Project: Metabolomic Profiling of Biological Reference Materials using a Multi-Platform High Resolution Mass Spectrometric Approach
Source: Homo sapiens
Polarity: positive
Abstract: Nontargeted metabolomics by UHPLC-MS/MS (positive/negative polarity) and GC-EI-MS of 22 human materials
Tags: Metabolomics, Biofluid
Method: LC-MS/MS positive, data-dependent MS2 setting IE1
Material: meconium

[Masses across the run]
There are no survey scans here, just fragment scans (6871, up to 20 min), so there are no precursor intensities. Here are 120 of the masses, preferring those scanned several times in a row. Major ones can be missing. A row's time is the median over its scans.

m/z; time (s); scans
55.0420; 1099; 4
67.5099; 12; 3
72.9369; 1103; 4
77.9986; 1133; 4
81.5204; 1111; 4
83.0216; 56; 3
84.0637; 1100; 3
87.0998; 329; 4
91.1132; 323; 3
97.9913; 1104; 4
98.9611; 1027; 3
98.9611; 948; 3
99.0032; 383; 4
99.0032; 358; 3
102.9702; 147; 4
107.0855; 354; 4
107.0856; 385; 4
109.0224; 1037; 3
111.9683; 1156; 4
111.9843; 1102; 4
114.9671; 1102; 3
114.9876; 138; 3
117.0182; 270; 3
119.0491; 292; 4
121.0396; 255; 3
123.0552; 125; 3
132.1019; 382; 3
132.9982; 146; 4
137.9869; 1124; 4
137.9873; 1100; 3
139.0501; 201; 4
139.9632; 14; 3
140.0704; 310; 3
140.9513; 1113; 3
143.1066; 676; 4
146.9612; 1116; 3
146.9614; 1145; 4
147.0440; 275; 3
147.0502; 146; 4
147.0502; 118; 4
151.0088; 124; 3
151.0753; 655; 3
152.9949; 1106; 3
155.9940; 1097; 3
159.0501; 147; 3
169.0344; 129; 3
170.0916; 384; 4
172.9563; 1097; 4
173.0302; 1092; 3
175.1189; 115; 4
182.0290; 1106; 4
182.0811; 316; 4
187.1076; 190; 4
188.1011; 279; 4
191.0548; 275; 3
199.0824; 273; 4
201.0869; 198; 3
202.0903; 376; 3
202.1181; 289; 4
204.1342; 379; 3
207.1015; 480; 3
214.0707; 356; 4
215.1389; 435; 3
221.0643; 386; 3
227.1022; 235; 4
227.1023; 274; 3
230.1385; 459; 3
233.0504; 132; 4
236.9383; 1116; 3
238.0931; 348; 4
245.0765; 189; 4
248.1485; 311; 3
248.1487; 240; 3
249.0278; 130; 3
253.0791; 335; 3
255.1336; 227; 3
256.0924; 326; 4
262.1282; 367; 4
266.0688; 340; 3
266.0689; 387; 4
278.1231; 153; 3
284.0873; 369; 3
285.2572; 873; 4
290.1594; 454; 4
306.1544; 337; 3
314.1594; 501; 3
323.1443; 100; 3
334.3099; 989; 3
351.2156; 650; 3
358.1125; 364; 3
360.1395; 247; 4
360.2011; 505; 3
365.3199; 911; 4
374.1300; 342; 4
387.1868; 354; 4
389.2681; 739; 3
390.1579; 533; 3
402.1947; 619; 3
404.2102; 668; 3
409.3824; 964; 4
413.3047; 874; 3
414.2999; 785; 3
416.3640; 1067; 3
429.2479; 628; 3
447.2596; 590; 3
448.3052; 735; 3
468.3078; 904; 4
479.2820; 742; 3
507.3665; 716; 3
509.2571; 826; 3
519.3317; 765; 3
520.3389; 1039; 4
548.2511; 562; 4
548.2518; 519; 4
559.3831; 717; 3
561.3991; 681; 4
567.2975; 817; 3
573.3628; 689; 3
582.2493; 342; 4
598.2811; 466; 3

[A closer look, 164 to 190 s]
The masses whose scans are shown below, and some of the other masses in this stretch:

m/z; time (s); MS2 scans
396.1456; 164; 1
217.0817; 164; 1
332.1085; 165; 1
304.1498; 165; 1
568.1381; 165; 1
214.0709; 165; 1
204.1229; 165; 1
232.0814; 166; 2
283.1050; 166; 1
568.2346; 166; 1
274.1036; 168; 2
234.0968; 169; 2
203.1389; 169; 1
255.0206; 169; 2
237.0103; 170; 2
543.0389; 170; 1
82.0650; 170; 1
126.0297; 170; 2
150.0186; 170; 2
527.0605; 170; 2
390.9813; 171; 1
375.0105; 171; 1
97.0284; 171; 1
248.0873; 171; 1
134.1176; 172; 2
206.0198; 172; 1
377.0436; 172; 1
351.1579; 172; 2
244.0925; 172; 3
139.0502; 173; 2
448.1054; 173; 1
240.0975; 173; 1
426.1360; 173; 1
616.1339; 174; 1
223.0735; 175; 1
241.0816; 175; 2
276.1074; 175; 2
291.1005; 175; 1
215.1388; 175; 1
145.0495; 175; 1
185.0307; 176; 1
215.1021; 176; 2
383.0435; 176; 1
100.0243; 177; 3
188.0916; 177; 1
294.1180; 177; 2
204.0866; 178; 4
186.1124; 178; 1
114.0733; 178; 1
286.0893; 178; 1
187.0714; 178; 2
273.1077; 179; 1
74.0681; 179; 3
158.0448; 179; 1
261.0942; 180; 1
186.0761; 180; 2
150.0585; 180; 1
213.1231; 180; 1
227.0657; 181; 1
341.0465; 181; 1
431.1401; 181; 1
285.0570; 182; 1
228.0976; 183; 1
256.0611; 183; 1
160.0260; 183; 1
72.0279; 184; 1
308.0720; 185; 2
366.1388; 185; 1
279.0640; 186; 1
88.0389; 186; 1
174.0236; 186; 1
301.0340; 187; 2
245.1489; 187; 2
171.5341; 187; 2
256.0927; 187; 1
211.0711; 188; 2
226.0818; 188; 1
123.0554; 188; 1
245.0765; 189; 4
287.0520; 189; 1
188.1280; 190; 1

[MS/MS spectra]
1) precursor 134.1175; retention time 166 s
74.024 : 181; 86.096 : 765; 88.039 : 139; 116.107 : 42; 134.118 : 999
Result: Ion formula C6H16NO2+; adduct and structure open. (p = 1.00). Class: Organonitrogen compounds.
Peak assignments: m/z 86.096 C5H12N+ (loss of CH4O2); m/z 116.107 C6H14NO+ (loss of H2O); m/z 134.118 precursor

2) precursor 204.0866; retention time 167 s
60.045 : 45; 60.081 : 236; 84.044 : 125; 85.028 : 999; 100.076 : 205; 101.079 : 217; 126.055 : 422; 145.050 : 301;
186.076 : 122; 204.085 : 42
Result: Ion formula C8H14NO5+; adduct and structure open. (p = 0.99).
Structure candidates for C8H13NO5 [M+H]+, most likely first: CC1=NC2C(O1)OC(CO)C(O)C2O: 0.05; N2-Acetyl-aminoadipate, CC(=O)NC(CCCC(=O)O)C(=O)O: 0.04; CC(=O)NC1C2OCC(O2)C(O)C1O: 0.04; not listed: 0.87
Peak assignments: m/z 60.045 C2H6NO+; m/z 60.081 C3H10N+; m/z 84.044 C4H6NO+; m/z 85.028 C4H5O2+; m/z 100.076 C5H10NO+; m/z 126.055 C6H8NO2+ (loss of C2H6O3); m/z 145.050 C6H9O4+ (loss of C2H5NO); m/z 186.076 C8H12NO4+ (loss of H2O); m/z 204.085 precursor

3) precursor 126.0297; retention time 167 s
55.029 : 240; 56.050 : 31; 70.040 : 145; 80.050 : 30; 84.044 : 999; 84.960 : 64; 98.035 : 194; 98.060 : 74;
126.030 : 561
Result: Ion formula C4H4N3O2+; adduct and structure open. A better scan would help confirm this.

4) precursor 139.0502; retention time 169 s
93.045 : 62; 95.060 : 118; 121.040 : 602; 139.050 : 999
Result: Putatively Urocanic acid (C6H6N2O2, [M+H]+): O=C(O)C=Cc1c[nH]cn1 No standard was run, so an isomer is possible.
Peak assignments: m/z 93.045 C5H5N2+ (loss of CH2O2); m/z 95.060 C5H7N2+ (loss of CO2); m/z 121.040 C6H5N2O+ (loss of H2O); m/z 139.050 precursor

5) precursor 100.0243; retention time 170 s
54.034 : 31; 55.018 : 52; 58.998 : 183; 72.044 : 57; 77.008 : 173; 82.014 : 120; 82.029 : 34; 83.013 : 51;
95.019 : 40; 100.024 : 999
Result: Reads as magnesium adduct ion (MgC2H6NO2+). (p = 0.58)

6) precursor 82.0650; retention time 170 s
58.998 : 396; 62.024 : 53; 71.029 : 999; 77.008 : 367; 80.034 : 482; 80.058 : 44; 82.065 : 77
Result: Best ion formula, uncertain: C5H8N+. A better scan would help confirm this. Much of the strong signal is not assigned to this ion.

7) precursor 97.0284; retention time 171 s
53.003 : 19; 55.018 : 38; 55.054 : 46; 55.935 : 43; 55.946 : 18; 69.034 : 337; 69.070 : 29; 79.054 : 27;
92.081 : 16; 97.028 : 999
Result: Best ion formula, uncertain: C5H5O2+. (p = 0.62).
Structure candidates for C5H4O2 [M+H]+, most likely first: 4-Pyrone, O=c1ccocc1: 0.21; Furfural, O=Cc1ccco1: 0.05; not listed: 0.74
Peak assignments: m/z 53.003 C3HO+ (loss of C2H4O); m/z 55.018 C3H3O+ (loss of C2H2O); m/z 69.034 C4H5O+ (loss of CO); m/z 97.028 precursor

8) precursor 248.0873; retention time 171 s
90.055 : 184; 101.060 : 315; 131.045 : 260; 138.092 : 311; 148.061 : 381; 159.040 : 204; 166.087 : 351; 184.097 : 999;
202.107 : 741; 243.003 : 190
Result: Low-mass fragments fit 148.061 C5H10NO4+, 90.055 C3H8NO2+.

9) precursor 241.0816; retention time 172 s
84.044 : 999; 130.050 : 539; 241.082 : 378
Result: Ion formula C10H13N2O5+; adduct and structure open. (p = 0.99). Class: Carboxylic acids and derivatives.
Peak assignments: m/z 84.044 C4H6NO+; m/z 130.050 C5H8NO3+; m/z 241.082 precursor

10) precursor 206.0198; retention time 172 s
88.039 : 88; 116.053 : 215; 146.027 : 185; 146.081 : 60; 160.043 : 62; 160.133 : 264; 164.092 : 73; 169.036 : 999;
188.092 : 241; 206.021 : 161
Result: Low-mass fragments fit 88.039 C3H6NO2+.

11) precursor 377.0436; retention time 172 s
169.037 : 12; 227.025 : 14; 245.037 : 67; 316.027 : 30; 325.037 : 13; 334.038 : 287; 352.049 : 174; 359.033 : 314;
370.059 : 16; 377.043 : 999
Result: Losses from the precursor: H2O to 359.033, HNCO to 334.038.

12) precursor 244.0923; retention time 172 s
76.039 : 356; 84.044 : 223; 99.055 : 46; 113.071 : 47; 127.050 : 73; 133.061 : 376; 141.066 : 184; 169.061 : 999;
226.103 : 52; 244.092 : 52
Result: Ion formula C9H14N3O5+; adduct and structure open. (p = 1.00).
Peak assignments: m/z 76.039 C2H6NO2+; m/z 84.044 C4H6NO+; m/z 99.055 C4H7N2O+; m/z 113.071 C5H9N2O+; m/z 127.050 C5H7N2O2+; m/z 133.061 C4H9N2O3+; m/z 141.066 C6H9N2O2+; m/z 169.061 C7H9N2O3+ (loss of C2H5NO2); m/z 244.092 precursor

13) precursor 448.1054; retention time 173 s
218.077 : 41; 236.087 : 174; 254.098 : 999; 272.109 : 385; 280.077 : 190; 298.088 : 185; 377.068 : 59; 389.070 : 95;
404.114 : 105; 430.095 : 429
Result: Losses from the precursor: H2O to 430.095. Formula candidates: C13H26N3O10S2+ 0.17.

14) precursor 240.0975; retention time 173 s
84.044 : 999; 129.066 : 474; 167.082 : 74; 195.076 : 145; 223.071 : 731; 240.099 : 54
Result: Ion formula C10H14N3O4+; adduct and structure open. (p = 0.99). Class: Carboxylic acids and derivatives.
Peak assignments: m/z 84.044 C4H6NO+; m/z 129.066 C5H9N2O2+; m/z 167.082 C8H11N2O2+ (loss of C2H3NO2); m/z 195.076 C9H11N2O3+ (loss of CH3NO); m/z 223.071 C10H11N2O4+ (loss of NH3); m/z 240.099 precursor

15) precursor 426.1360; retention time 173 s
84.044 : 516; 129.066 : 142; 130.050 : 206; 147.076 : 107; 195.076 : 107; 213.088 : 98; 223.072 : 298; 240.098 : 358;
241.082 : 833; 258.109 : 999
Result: Low-mass fragments fit 147.076 C5H11N2O3+, 130.050 C5H8NO3+, 129.066 C5H9N2O2+, 84.044 C4H6NO+. Formula candidates: C15H28N3O7S2+ 0.09.

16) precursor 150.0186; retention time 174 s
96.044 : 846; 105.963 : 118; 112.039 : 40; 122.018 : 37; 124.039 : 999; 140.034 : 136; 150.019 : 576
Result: Ion formula C7H4NO3+; adduct and structure open. Much of the strong signal is not assigned to this ion.

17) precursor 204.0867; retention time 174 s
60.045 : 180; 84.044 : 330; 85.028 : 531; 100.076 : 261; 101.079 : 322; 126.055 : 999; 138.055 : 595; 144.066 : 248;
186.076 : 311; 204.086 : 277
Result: [M+H-H2O]+ of C8H15NO6; best candidate, uncertain: N-acetylglucosamine, CC(=O)NC1C(O)OC(CO)C(O)C1O. (p = 0.55). Class: Organooxygen compounds.
Structure candidates, most likely first: N-acetylglucosamine, CC(=O)NC1C(O)OC(CO)C(O)C1O as [M+H-H2O]+: 0.55; N-Acetyl-glucopyranosylamine, CC(=O)NC1OC(CO)C(O)C(O)C1O as [M+H-H2O]+: 0.09; CC1=NC2C(O1)OC(CO)C(O)C2O as [M+H]+: 0.03; not listed: 0.33
Peak assignments: m/z 60.045 C2H6NO+; m/z 84.044 C4H6NO+; m/z 85.028 C4H5O2+; m/z 100.076 C5H10NO+; m/z 126.055 C6H8NO2+ (loss of C2H6O3); m/z 138.055 C7H8NO2+; m/z 144.066 C6H10NO3+ (loss of C2H4O2); m/z 186.076 C8H12NO4+ (loss of H2O); m/z 204.086 precursor

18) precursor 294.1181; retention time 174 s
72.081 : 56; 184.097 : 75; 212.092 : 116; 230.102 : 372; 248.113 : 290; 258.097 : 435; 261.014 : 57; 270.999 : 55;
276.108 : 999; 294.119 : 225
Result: Ion C11H20NO8+, likely [M+H]+ of C11H19NO8; structure open. (p = 0.97). Class: Carboxylic acids and derivatives.
Structure candidates for C11H19NO8 [M+H]+, most likely first: CC(C)C(NC(=O)C1OC(O)C(O)C(O)C1O)C(=O)O (in silico): 0.22; not listed: 0.78
Peak assignments: m/z 72.081 C4H10N+; m/z 184.097 C9H14NO3+; m/z 212.092 C10H14NO4+; m/z 230.102 C10H16NO5+ (loss of CH2O2 + H2O); m/z 248.113 C10H18NO6+ (loss of CH2O2); m/z 258.097 C11H16NO6+ (loss of 2 H2O); m/z 276.108 C11H18NO7+ (loss of H2O); m/z 294.119 precursor

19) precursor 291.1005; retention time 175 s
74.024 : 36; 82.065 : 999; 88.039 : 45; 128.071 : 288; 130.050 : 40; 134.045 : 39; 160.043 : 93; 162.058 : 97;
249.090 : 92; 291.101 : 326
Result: Ion C11H19N2O5S+, likely [M+H]+ of C11H18N2O5S; structure open. (p = 0.87).
Structure candidates for C11H18N2O5S [M+H]+, most likely first: CC(=O)NC(CSC1CCNC(C(=O)O)C1)C(=O)O (in silico): 0.15; not listed: 0.85
Peak assignments: m/z 82.065 C5H8N+; m/z 88.039 C3H6NO2+; m/z 128.071 C6H10NO2+; m/z 160.043 C6H10NO2S+; m/z 162.058 C6H12NO2S+; m/z 249.090 C9H17N2O4S+ (loss of C2H2O); m/z 291.101 precursor

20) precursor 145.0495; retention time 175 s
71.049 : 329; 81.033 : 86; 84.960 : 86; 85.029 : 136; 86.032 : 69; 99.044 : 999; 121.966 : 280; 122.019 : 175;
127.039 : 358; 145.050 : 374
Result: Ion formula C6H9O4+; adduct and structure open. (p = 1.00).
Peak assignments: m/z 71.049 C4H7O+ (loss of C2H2O3); m/z 81.033 C5H5O+ (loss of CH2O2 + H2O); m/z 85.029 C4H5O2+ (loss of C2H4O2); m/z 99.044 C5H7O2+ (loss of CH2O2); m/z 127.039 C6H7O3+ (loss of H2O); m/z 145.050 precursor

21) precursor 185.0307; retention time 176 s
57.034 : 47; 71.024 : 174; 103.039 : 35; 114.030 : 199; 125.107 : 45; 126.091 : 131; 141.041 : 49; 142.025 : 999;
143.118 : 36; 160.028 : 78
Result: Ion C5H5N4O4+, likely [M+H]+ of C5H4N4O4; structure open. (p = 0.94). Class: Imidazopyrimidines.
Structure candidates for C5H4N4O4 [M+H]+, most likely first: 5-Hydroxyisourate, O=C1N=C(O)C2(O)NC(O)=NC2=N1: 0.36; 1,3,6,8-Tetraazaspiro[4.4]nonane-2,4,7,9-tetrone, O=C1NC(=O)C2(N1)NC(=O)NC2=O: 0.22; 4-hydroxy-3,9-dihydropurine-2,6,8-trione, O=C1N=C2C(=O)NC(=O)NC2(O)N1: 0.10; O=C1NC(=O)C23NC(=O)NC2(N1)O3: 0.07; 8,8-dihydroxy-3H-purine-2,6-dione, O=c1[nH]c(=O)c2c([nH]1)=NC(O)(O)N=2: 0.07; not listed: 0.18
Peak assignments: m/z 57.034 C3H5O+; m/z 71.024 C2H3N2O+; m/z 114.030 C3H4N3O2+ (loss of C2HNO2); m/z 141.041 C4H5N4O2+ (loss of CO2); m/z 142.025 C4H4N3O3+ (loss of HNCO)

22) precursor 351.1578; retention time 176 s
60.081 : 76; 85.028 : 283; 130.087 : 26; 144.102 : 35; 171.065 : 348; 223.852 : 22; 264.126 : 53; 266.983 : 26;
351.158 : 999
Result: Best ion formula, uncertain: C14H27N2O6S+. (p = 0.63).
Structure candidates for C14H26N2O6S [M+H]+, most likely first: CC(CC(=O)OC(CC(=O)[O-])C[N+](C)(C)C)SCC(N)C(=O)O (in silico): 0.12; not listed: 0.88
Peak assignments: m/z 60.081 C3H10N+; m/z 85.028 C4H5O2+; m/z 130.087 C6H12NO2+; m/z 144.102 C7H14NO2+; m/z 171.065 C8H11O4+; m/z 264.126 C11H22NO4S+ (loss of C3H5NO2); m/z 351.158 precursor

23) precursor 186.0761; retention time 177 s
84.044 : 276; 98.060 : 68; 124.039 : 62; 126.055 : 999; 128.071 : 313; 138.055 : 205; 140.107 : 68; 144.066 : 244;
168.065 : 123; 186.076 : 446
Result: Ion formula C8H12NO4+; adduct and structure open. (p = 1.00).
Peak assignments: m/z 84.044 C4H6NO+; m/z 98.060 C5H8NO+ (loss of C3H4O3); m/z 124.039 C6H6NO2+ (loss of C2H6O2); m/z 126.055 C6H8NO2+ (loss of C2H4O2); m/z 128.071 C6H10NO2+ (loss of C2H2O2); m/z 138.055 C7H8NO2+ (loss of CH4O2); m/z 144.066 C6H10NO3+ (loss of C2H2O); m/z 168.065 C8H10NO3+ (loss of H2O); m/z 186.076 precursor

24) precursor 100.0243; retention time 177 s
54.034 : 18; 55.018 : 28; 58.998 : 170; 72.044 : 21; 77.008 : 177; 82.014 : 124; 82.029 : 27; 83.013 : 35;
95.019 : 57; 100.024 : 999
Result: Reads as magnesium adduct ion (MgC2H6NO2+). (p = 0.88)

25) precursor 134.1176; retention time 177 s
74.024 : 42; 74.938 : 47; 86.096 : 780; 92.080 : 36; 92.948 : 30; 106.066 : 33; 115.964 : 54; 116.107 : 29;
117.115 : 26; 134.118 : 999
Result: Best ion formula, uncertain: C6H16NO2+. Another ion of the same compound would help confirm this. (p = 0.75).
Peak assignments: m/z 86.096 C5H12N+ (loss of CH4O2); m/z 134.118 precursor

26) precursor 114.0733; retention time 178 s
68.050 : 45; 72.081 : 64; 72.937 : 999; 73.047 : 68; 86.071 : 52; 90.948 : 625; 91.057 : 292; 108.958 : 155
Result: No annotation.

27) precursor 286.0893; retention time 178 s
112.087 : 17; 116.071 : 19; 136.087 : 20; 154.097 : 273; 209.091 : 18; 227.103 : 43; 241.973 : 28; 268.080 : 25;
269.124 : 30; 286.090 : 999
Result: Best ion formula, uncertain: C10H17NNaO7+. Another ion of the same compound would help confirm this.

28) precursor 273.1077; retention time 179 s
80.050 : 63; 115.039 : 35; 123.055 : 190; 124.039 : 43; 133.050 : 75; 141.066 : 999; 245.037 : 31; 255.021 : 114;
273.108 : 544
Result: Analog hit: 5-Methoxyuridine | COc1cn(C2OC(CO)C(O)C2O)c(=O)nc1O | [M+H]+ | delta -1.9793 | +CH2 -O. Ion C11H17N2O6+, neutral C11H16N2O6. The scaffold is a hypothesis.
Peak assignments: m/z 115.039 C5H7O3+; m/z 124.039 C6H6NO2+; m/z 133.050 C5H9O4+; m/z 141.066 C6H9N2O2+; m/z 273.108 precursor

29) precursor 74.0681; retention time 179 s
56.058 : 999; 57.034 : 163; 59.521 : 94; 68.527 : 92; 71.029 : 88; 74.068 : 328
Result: Ion formula C4H9O+; adduct and structure open. The selected precursor is its M+1 isotope peak.

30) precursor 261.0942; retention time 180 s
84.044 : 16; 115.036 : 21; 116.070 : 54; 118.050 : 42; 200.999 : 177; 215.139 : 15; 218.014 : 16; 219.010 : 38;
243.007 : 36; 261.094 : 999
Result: Losses from the precursor: C6H10O4 to 115.036. Low-mass fragments fit 118.050 C4H8NO3+, 116.070 C5H10NO2+, 84.044 C4H6NO+.

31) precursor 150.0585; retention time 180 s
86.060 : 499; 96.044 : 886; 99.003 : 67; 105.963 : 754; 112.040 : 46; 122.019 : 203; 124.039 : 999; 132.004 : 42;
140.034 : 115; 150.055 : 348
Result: Best ion formula, uncertain: C5H12NO2S+. A better scan would help confirm this.

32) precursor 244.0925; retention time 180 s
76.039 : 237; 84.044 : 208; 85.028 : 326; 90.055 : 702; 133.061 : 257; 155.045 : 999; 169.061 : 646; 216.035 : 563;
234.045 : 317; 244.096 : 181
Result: Ion formula C9H14N3O5+; adduct and structure open. (p = 0.99).
Peak assignments: m/z 76.039 C2H6NO2+; m/z 84.044 C4H6NO+; m/z 85.028 C4H5O2+; m/z 90.055 C3H8NO2+; m/z 133.061 C4H9N2O3+; m/z 155.045 C6H7N2O3+ (loss of C3H7NO2); m/z 169.061 C7H9N2O3+ (loss of C2H5NO2)

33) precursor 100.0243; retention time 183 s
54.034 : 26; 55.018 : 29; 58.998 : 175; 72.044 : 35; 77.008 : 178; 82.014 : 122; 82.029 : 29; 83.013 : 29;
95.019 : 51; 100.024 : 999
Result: Reads as magnesium adduct ion (MgC2H6NO2+). (p = 0.88)

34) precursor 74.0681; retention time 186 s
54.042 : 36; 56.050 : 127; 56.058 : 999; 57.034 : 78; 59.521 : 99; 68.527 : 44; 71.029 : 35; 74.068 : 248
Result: Ion formula C4H9O+; adduct and structure open. The selected precursor is its M+1 isotope peak.

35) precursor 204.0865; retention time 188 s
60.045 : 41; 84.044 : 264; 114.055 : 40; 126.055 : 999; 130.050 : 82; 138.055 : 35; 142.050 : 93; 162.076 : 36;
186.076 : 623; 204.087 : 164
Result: Likely N-acetylglucosamine, CC(=O)NC1C(O)OC(CO)C(O)C1O or a close isomer (C8H15NO6, [M+H-H2O]+). (p = 0.74). Class: Organooxygen compounds.
Structure candidates for C8H15NO6 [M+H-H2O]+, most likely first: N-acetylglucosamine, CC(=O)NC1C(O)OC(CO)C(O)C1O: 0.22; N-Acetyl-D-Mannosamine, CC(=O)NC(C=O)C(O)C(O)C(O)CO: 0.05; not listed: 0.73
Peak assignments: m/z 60.045 C2H6NO+; m/z 84.044 C4H6NO+; m/z 126.055 C6H8NO2+ (loss of C2H6O3); m/z 130.050 C5H8NO3+ (loss of C3H6O2); m/z 142.050 C6H8NO3+ (loss of C2H6O2); m/z 186.076 C8H12NO4+ (loss of H2O); m/z 204.087 precursor

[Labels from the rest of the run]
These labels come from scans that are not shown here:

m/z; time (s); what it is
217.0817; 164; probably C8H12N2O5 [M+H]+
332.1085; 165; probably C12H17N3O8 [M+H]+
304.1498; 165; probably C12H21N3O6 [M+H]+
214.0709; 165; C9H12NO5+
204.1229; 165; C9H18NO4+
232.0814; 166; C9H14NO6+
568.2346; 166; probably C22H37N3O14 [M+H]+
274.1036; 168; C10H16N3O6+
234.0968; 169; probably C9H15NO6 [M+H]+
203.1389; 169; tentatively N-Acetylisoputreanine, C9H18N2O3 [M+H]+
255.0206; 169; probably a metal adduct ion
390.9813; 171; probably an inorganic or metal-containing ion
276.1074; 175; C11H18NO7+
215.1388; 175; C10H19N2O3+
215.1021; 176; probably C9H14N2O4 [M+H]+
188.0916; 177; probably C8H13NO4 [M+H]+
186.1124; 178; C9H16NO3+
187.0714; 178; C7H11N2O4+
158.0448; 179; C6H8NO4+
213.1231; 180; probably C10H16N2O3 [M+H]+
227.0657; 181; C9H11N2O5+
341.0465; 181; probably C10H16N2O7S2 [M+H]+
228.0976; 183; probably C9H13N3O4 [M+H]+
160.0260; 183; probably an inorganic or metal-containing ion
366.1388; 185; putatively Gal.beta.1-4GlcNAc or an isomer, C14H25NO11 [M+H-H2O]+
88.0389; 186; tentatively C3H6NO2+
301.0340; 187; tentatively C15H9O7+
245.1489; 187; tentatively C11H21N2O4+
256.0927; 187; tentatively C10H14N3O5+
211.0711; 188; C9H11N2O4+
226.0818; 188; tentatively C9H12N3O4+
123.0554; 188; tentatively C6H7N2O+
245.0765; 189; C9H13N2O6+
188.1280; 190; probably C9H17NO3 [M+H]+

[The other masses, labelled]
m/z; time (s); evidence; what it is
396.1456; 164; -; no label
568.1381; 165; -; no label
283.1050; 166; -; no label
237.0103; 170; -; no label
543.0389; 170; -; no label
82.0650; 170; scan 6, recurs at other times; tentatively C5H8N+ (the spectrum may be mixed) (perhaps background, or a peak's tail)
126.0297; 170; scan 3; probably C4H4N3O2+
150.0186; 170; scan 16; probably C7H4NO3+ (the spectrum may be mixed)
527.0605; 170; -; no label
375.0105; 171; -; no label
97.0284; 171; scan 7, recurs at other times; tentatively C5H5O2+ (perhaps background, or a peak's tail)
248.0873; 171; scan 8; no label
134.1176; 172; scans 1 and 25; C6H16NO2+
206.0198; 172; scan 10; no label
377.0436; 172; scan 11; no label
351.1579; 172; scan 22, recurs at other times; tentatively C14H27N2O6S+ (perhaps background, or a peak's tail)
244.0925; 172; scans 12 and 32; C9H14N3O5+
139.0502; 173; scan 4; putatively Urocanic acid, C6H6N2O2 [M+H]+
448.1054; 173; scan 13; no label
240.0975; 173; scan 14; C10H14N3O4+
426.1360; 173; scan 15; no label
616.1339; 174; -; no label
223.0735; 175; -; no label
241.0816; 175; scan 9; C10H13N2O5+
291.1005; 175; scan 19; probably C11H18N2O5S [M+H]+
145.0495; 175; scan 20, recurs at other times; C6H9O4+ (perhaps background, or a peak's tail)
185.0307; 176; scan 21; probably C5H4N4O4 [M+H]+
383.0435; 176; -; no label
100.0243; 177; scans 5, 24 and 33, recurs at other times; probably a magnesium adduct ion (perhaps background, or a peak's tail)
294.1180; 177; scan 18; probably C11H19NO8 [M+H]+
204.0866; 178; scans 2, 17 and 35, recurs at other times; likely N-acetylglucosamine or an isomer, C8H15NO6 [M+H-H2O]+ (perhaps background, or a peak's tail)
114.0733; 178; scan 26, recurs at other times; no label (perhaps background, or a peak's tail)
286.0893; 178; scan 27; tentatively C10H17NNaO7+
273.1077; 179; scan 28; probably C11H16N2O6 [M+H]+
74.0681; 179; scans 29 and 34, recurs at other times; perhaps an isotope peak of C4H9O+ (perhaps background, or a peak's tail)
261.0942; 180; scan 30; no label
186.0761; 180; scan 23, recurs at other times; C8H12NO4+ (perhaps background, or a peak's tail)
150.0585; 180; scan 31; tentatively C5H12NO2S+
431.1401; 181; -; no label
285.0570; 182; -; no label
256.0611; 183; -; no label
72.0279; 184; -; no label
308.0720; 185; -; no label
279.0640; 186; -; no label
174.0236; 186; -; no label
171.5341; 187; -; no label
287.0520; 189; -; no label